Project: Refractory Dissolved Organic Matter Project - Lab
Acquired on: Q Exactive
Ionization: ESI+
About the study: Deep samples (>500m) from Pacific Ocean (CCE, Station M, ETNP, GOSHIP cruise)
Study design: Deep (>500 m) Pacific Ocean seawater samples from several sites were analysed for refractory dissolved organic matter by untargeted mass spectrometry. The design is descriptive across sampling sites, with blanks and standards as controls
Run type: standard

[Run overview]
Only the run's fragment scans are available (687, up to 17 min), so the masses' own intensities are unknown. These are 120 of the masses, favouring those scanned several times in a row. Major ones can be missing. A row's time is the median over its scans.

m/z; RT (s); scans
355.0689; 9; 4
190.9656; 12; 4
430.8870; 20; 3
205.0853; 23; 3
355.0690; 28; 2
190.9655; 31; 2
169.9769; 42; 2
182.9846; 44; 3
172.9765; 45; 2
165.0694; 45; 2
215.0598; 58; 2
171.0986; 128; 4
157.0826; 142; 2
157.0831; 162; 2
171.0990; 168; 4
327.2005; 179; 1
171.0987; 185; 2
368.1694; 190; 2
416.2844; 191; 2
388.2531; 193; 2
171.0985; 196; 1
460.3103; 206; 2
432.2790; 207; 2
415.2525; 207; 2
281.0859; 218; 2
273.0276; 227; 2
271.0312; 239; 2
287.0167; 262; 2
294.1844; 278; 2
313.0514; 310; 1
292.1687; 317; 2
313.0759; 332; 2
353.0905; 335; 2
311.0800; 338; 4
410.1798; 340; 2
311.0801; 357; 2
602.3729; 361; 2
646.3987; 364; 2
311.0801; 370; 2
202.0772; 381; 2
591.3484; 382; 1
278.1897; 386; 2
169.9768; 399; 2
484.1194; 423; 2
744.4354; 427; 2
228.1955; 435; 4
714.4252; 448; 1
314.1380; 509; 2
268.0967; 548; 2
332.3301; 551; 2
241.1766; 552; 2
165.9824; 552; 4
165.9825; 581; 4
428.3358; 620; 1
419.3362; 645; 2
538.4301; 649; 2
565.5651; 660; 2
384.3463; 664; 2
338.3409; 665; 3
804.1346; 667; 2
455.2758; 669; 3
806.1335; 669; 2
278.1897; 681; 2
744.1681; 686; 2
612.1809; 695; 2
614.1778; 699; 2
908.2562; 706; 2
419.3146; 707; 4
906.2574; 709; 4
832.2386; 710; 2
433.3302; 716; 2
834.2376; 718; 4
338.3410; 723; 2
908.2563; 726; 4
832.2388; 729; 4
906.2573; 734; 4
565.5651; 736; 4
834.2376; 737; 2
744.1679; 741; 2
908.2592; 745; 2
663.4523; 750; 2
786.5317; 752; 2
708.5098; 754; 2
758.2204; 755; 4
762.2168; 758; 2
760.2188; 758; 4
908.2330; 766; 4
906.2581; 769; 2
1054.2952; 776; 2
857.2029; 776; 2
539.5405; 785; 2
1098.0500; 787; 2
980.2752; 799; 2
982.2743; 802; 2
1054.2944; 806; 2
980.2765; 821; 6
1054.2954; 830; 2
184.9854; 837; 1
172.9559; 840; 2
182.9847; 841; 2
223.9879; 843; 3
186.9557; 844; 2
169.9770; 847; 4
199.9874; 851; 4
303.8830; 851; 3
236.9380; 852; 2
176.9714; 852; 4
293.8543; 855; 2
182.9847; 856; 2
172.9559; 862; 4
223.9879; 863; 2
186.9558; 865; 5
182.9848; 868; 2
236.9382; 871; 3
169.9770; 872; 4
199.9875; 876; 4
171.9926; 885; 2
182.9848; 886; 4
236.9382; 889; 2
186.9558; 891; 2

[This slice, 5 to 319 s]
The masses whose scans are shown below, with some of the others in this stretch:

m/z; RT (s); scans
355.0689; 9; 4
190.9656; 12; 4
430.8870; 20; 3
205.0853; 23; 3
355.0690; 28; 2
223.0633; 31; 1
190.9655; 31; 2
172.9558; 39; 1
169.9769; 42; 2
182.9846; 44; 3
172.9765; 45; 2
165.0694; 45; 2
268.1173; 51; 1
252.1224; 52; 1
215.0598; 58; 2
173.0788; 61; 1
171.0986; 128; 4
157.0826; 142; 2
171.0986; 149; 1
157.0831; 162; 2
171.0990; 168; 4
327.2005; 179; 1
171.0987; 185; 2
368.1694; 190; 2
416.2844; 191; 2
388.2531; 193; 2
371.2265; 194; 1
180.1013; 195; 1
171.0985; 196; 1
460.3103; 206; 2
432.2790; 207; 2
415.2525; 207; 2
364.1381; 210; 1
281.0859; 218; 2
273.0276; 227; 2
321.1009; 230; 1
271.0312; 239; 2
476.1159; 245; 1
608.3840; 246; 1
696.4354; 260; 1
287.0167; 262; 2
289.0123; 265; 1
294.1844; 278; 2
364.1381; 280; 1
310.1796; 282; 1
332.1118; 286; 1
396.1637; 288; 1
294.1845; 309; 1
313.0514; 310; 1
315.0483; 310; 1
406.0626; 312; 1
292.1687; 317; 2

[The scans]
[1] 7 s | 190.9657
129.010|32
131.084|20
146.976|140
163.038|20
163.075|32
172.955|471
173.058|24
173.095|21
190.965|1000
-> Likely formula C7H4Cl2O2 ([M+H]+, ion C7H5Cl2O2+). Estimated probability 0.98. Class: Benzene and substituted derivatives.
Peak assignments:
190.965 = C7H5Cl2O2+ (precursor)
172.955 = C7H3Cl2O+ loss of H2O
146.976 = C6H5Cl2+ loss of CO2
Possible structures for C7H4Cl2O2 [M+H]+ (probability):
2,4-Dichlorobenzoic acid, O=C(O)c1ccc(Cl)cc1Cl, p=22%
2,6-dichlorobenzoic acid, O=C(O)c1c(Cl)cccc1Cl, p=10%
2,5-dichlorobenzoic acid, O=C(O)c1cc(Cl)ccc1Cl, p=9%
3,4-dichlorobenzoic acid, O=C(O)c1ccc(Cl)c(Cl)c1, p=5%
2,3-dichlorobenzoic acid, O=C(O)c1cccc(Cl)c1Cl, p=5%
other, p=49%

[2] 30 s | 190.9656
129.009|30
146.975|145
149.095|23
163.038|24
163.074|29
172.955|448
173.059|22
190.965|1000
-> Likely formula C7H4Cl2O2 ([M+H]+, ion C7H5Cl2O2+). Estimated probability 0.98. Class: Benzene and substituted derivatives.
Peak assignments:
190.965 = C7H5Cl2O2+ (precursor)
172.955 = C7H3Cl2O+ loss of H2O
146.975 = C6H5Cl2+ loss of CO2
Possible structures for C7H4Cl2O2 [M+H]+ (probability):
2,4-Dichlorobenzoic acid, O=C(O)c1ccc(Cl)cc1Cl, p=22%
2,6-dichlorobenzoic acid, O=C(O)c1c(Cl)cccc1Cl, p=10%
2,5-dichlorobenzoic acid, O=C(O)c1cc(Cl)ccc1Cl, p=9%
3,4-dichlorobenzoic acid, O=C(O)c1ccc(Cl)c(Cl)c1, p=5%
2,3-dichlorobenzoic acid, O=C(O)c1cccc(Cl)c1Cl, p=5%
other, p=49%

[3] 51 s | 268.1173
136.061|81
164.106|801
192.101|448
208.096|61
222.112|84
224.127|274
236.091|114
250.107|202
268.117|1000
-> Likely formula C13H17NO5 ([M+H]+, ion C13H18NO5+). Estimated probability 0.94.
Peak assignments:
268.117 = C13H18NO5+ (precursor)
250.107 = C13H16NO4+ loss of H2O
236.091 = C12H14NO4+ loss of CH4O
224.127 = C12H18NO3+ loss of CO2
222.112 = C12H16NO3+ loss of CH2O2
208.096 = C11H14NO3+ loss of C2H4O2
192.101 = C11H14NO2+ loss of C2H4O3
164.106 = C10H14NO+
136.061 = C4H10NO4+

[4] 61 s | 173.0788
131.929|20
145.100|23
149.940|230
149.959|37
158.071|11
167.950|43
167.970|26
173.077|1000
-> Tentative composition C6H14NaO4+.

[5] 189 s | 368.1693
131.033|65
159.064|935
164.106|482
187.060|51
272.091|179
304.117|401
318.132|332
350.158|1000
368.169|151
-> Likely formula C18H25NO7 ([M+H]+, ion C18H26NO7+). Estimated probability 0.86.
Peak assignments:
368.169 = C18H26NO7+ (precursor)
350.158 = C18H24NO6+ loss of H2O
318.132 = C17H20NO5+
304.117 = C16H18NO5+
272.091 = C15H14NO4+
187.060 = C8H11O5+
164.106 = C10H14NO+
159.064 = C7H11O4+
131.033 = C5H7O4+

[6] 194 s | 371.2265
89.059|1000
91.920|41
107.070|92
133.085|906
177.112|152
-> Octaethylene glycol, OCCOCCOCCOCCOCCOCCOCCOCCO; C16H34O9, [M+H]+. No standard was run. Estimated probability 0.92. Class: Organooxygen compounds.
Peak assignments:
177.112 = C8H17O4+ (*CCOCCOCCOCCO)
133.085 = C6H13O3+ (*CCOCCOCCO)
107.070 = C4H11O3+ (*OCCOCCO)
89.059 = C4H9O2+ (*CCOCCO)
Possible structures for C16H34O9 [M+H]+ (probability):
Octaethylene glycol, OCCOCCOCCOCCOCCOCCOCCOCCO, p=92%
other, p=8%

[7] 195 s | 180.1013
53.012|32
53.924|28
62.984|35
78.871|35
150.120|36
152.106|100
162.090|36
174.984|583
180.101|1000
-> The ion is C10H14NO2+.

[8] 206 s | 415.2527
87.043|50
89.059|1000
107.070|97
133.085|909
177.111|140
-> Nonaethylene glycol, OCCOCCOCCOCCOCCOCCOCCOCCOCCO; C18H38O10, [M+H]+. No standard was run. Estimated probability 0.92. Class: Organooxygen compounds.
Peak assignments:
177.111 = C8H17O4+ (*CCOCCOCCOCCO)
133.085 = C6H13O3+ (*CCOCCOCCO)
107.070 = C4H11O3+ (*OCCOCCO)
89.059 = C4H9O2+ (*CCOCCO)
87.043 = C4H7O2+
Possible structures for C18H38O10 [M+H]+ (probability):
Nonaethylene glycol, OCCOCCOCCOCCOCCOCCOCCOCCOCCO, p=92%
other, p=8%

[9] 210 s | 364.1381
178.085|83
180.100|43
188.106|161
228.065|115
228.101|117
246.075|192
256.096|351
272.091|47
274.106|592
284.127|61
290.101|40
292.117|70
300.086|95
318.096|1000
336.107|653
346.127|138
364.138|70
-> Likely formula C18H21NO7 ([M+H]+, ion C18H22NO7+). Estimated probability 0.93.
Peak assignments:
364.138 = C18H22NO7+ (precursor)
346.127 = C18H20NO6+ loss of H2O
336.107 = C16H18NO7+ loss of C2H4
318.096 = C16H16NO6+ loss of C2H6O
300.086 = C16H14NO5+
292.117 = C15H18NO5+ loss of C3H4O2
290.101 = C15H16NO5+ loss of C3H6O2
284.127 = C17H18NO3+ loss of CH4O4
274.106 = C15H16NO4+ loss of C3H6O3
272.091 = C15H14NO4+ loss of C3H8O3
256.096 = C15H14NO3+
246.075 = C13H12NO4+
228.101 = C14H14NO2+
228.065 = C13H10NO3+
188.106 = C12H14NO+
180.100 = C10H14NO2+
178.085 = C10H12NO2+

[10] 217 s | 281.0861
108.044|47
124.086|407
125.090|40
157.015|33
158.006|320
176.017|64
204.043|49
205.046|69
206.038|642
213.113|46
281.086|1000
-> By mass alone: 124.086 C6H10N3+, 108.044 C6H6NO+. Formula: undetermined. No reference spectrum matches.

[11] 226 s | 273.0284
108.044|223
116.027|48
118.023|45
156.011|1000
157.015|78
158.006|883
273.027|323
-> Level 4: C8H8N4O5S | [M+H]+.
Peak assignments:
273.027 = C8H9N4O5S+ (precursor)
156.011 = C6H6NO2S+
116.027 = C3H6N3S+
108.044 = C6H6NO+

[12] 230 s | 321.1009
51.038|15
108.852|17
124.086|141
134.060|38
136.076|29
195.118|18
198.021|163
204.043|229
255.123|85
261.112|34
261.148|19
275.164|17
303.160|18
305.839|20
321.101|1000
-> Formula C14H16N4O3S, ion [M+H]+. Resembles N4-Acetylsulfamethazine (CC(O)=Nc1ccc(S(=O)(=O)Nc2nc(C)cc(C)n2)cc1) but not peak for peak; possibly an isomer. (Benzenoids > Benzene and substituted derivatives).
Peak assignments:
321.101 = C14H17N4O3S+ (precursor)
255.123 = C14H15N4O+ loss of H2O2S
204.043 = C6H10N3O3S+
198.021 = C8H8NO3S+
136.076 = C8H10NO+
134.060 = C8H8NO+
124.086 = C6H10N3+

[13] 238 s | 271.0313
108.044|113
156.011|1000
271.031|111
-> sulfamethizole, Cc1nnc(NS(=O)(=O)c2ccc(N)cc2)s1; C9H10N4O2S2, [M+H]+. No standard was run. Estimated probability 0.93. Class: Benzene and substituted derivatives.
Peak assignments:
271.031 = C9H11N4O2S2+ (precursor)
156.011 = C6H6NO2S+ (*S(=O)(=O)c1ccc(N)cc1)
108.044 = C6H6NO+
Possible structures for C9H10N4O2S2 [M+H]+ (probability):
sulfamethizole, Cc1nnc(NS(=O)(=O)c2ccc(N)cc2)s1, p=93%
other, p=7%

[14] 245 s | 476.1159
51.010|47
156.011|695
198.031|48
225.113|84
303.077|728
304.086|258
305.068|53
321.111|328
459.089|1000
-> Likely formula C19H21N7O4S2 ([M+H]+, ion C19H22N7O4S2+). Estimated probability 0.92. Class: Benzene and substituted derivatives.
Peak assignments:
459.089 = C19H19N6O4S2+ loss of NH3
321.111 = C13H17N6O2S+
305.068 = C13H13N4O3S+
304.086 = C13H14N5O2S+
303.077 = C15H15N2O3S+
198.031 = C7H8N3O2S+
156.011 = C6H6NO2S+
Possible structures for C19H21N7O4S2 [M+H]+ (probability):
Cc1cc(C)nc(NS(=O)(=O)c2ccc(NC(N)=NS(=O)(=O)c3ccc(N)cc3)cc2)n1 (in silico), p=20%
other, p=80%

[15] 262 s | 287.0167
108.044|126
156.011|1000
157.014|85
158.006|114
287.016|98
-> By mass alone: 108.044 C6H6NO+. Ranked ion formulas (unconfirmed): C15H6ClF2N2+ 0.19. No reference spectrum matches.

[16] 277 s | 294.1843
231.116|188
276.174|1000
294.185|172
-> Likely formula C20H23NO ([M+H]+, ion C20H24NO+). Estimated probability 1.00. Class: Dibenzocycloheptenes.
Peak assignments:
294.185 = C20H24NO+ (precursor)
276.174 = C20H22N+ loss of H2O
231.116 = C18H15+
Possible structures for C20H23NO [M+H]+ (probability):
E-10-Hydroxyamitriptyline, CN(C)CCC=C1c2ccccc2CC(O)c2ccccc21, p=41%
CN(C)CCCC1(O)c2ccccc2C=Cc2ccccc21, p=15%
CN(C)CCCC1(O)C=c2ccccc2=Cc2ccccc21, p=10%
other, p=34%

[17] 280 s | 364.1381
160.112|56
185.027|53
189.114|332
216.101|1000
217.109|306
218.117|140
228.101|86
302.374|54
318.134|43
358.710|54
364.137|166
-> Ranked ion formulas (unconfirmed): C18H22NO7+ 0.92. The first would be C18H21NO7 as [M+H]+. Assuming C18H22NO7+: fragments: 228.101 C14H14NO2+, 218.117 C13H16NO2+, 216.101 C13H14NO2+, 160.112 C11H14N+. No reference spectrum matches.

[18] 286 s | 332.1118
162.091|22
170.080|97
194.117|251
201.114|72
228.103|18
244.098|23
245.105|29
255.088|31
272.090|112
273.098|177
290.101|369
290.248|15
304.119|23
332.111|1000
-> Tentative composition C17H18NO6+. Estimated probability 0.88.
Peak assignments:
332.111 = C17H18NO6+ (precursor)
290.101 = C15H16NO5+ loss of C2H2O
273.098 = C15H15NO4+•
272.090 = C15H14NO4+ loss of C2H4O2
201.114 = C13H15NO+•
170.080 = C8H12NO3+
162.091 = C10H12NO+

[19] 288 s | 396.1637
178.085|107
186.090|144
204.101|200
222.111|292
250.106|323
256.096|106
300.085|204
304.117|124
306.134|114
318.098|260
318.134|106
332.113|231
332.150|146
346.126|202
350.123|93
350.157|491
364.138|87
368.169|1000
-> Likely formula C19H25NO8 ([M+H]+, ion C19H26NO8+). Estimated probability 0.88.
Peak assignments:
368.169 = C18H26NO7+ loss of CO
364.138 = C18H22NO7+ loss of CH4O
350.157 = C18H24NO6+ loss of CH2O2
350.123 = C17H20NO7+ loss of C2H6O
346.126 = C18H20NO6+
304.117 = C16H18NO5+ loss of C3H8O3
300.085 = C16H14NO5+
250.106 = C13H16NO4+
222.111 = C12H16NO3+
204.101 = C12H14NO2+
186.090 = C12H12NO+
178.085 = C10H12NO2+

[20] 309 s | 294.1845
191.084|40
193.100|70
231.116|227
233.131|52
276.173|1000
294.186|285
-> Likely formula C20H23NO ([M+H]+, ion C20H24NO+). Estimated probability 0.99. Class: Dibenzocycloheptenes.
Peak assignments:
294.186 = C20H24NO+ (precursor)
276.173 = C20H22N+ loss of H2O
233.131 = C18H17+ loss of C2H7NO
231.116 = C18H15+
193.100 = C15H13+
191.084 = C15H11+
Possible structures for C20H23NO [M+H]+ (probability):
E-10-Hydroxyamitriptyline, CN(C)CCC=C1c2ccccc2CC(O)c2ccccc21, p=31%
CN(C)CCCC1(O)c2ccccc2C=Cc2ccccc21, p=15%
CN(C)CCCC1(O)C=c2ccccc2=Cc2ccccc21, p=10%
other, p=44%

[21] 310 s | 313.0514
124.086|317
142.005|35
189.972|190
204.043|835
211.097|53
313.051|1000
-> The ion is C12H14ClN4O2S+.

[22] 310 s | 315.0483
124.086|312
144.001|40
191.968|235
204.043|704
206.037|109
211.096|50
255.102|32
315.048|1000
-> Likely formula C12H13ClN4O2S ([M+H]+, ion C12H14ClN4O2S+). Estimated probability 0.82. Class: Benzene and substituted derivatives. What was isolated is the M+2 isotope of that ion.

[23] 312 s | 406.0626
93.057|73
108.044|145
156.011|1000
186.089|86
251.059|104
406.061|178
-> Tentative composition C16H16N5O4S2+. Estimated probability 0.59.
Peak assignments:
406.061 = C16H16N5O4S2+ (precursor)
251.059 = C10H11N4O2S+
156.011 = C6H6NO2S+
108.044 = C6H6NO+
Possible structures for C16H15N5O4S2 [M+H]+ (probability):
Nc1ccc(S(=O)(=O)Nc2ccc(S(=O)(=O)Nc3ncccn3)cc2)cc1, p=43%
other, p=57%

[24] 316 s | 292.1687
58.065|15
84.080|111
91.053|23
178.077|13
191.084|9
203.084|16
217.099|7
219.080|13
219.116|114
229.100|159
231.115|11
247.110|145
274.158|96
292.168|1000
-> Likely formula C20H21NO ([M+H]+, ion C20H22NO+). Estimated probability 0.92. Class: Dibenzocycloheptenes.
Peak assignments:
292.168 = C20H22NO+ (precursor)
274.158 = C20H20N+ loss of H2O
247.110 = C18H15O+ loss of C2H7N
231.115 = C18H15+ loss of C2H7NO
229.100 = C18H13+
219.116 = C17H15+ loss of C3H7NO
219.080 = C16H11O+ loss of C4H11N
217.099 = C17H13+ loss of C3H9NO
203.084 = C16H11+ loss of C4H11NO
191.084 = C15H11+
91.053 = C7H7+
84.080 = C5H10N+
58.065 = C3H8N+
Possible structures for C20H21NO [M+H]+ (probability):
CN(C)CCC=C1c2ccccc2C2OC2c2ccccc21, p=24%
CN(C)CCC=C1c2ccccc2CC(=O)c2ccccc21 (in silico), p=14%
other, p=62%

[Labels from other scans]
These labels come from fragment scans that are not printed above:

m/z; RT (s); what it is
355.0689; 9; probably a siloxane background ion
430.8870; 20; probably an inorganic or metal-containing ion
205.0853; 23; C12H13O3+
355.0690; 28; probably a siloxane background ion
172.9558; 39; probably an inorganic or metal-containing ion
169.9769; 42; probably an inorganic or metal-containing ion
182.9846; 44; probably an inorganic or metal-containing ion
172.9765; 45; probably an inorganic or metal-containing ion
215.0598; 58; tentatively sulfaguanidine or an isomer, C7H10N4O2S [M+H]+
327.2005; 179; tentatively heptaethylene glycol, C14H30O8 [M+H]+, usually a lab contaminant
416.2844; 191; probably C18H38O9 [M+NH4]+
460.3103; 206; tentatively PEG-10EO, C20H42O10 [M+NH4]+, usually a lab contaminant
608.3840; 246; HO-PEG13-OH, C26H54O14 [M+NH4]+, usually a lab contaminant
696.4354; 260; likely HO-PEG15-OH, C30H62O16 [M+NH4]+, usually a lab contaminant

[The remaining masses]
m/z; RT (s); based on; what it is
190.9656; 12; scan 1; probably C7H4Cl2O2 [M+H]+
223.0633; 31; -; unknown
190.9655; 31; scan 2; probably C7H4Cl2O2 [M+H]+
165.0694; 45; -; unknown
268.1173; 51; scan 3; probably C13H17NO5 [M+H]+
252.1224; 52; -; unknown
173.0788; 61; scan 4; tentatively C6H14NaO4+
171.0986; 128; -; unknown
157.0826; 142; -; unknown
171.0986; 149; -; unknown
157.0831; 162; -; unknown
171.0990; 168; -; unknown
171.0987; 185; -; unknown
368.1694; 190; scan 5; probably C18H25NO7 [M+H]+
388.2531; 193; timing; probably [M+NH4]+ of the molecule that gives 371.2265 (Octaethylene glycol), usually a lab contaminant
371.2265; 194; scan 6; Octaethylene glycol, C16H34O9 [M+H]+, usually a lab contaminant
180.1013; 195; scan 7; probably C10H14NO2+
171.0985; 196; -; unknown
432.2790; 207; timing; probably [M+NH4]+ of the molecule that gives 415.2525 (Nonaethylene glycol), usually a lab contaminant
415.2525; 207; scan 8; Nonaethylene glycol, C18H38O10 [M+H]+, usually a lab contaminant
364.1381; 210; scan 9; probably C18H21NO7 [M+H]+
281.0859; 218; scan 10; unknown
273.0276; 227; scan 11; probably C8H8N4O5S [M+H]+
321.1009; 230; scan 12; tentatively N4-Acetylsulfamethazine or an isomer, C14H16N4O3S [M+H]+
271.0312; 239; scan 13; sulfamethizole, C9H10N4O2S2 [M+H]+, often an added standard
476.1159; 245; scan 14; probably C19H21N7O4S2 [M+H]+
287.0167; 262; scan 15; unknown
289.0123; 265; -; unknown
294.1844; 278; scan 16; probably C20H23NO [M+H]+
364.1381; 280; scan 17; unknown
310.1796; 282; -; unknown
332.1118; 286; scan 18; tentatively C17H18NO6+
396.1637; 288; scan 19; probably C19H25NO8 [M+H]+
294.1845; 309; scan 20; probably C20H23NO [M+H]+
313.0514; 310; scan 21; probably C12H14ClN4O2S+
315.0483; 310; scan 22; perhaps an isotope peak of C12H14ClN4O2S+
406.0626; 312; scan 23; tentatively C16H16N5O4S2+
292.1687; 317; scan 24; probably C20H21NO [M+H]+

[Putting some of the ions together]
- At 194 s, 2 masses probably come from one molecule, Octaethylene glycol (C16H34O9), usually a lab contaminant: 371.2265 [M+H]+ and 388.2531 [M+NH4]+.
- At 207 s, 2 masses probably come from one molecule, Nonaethylene glycol (C18H38O10), usually a lab contaminant: 415.2525 [M+H]+ and 432.2790 [M+NH4]+.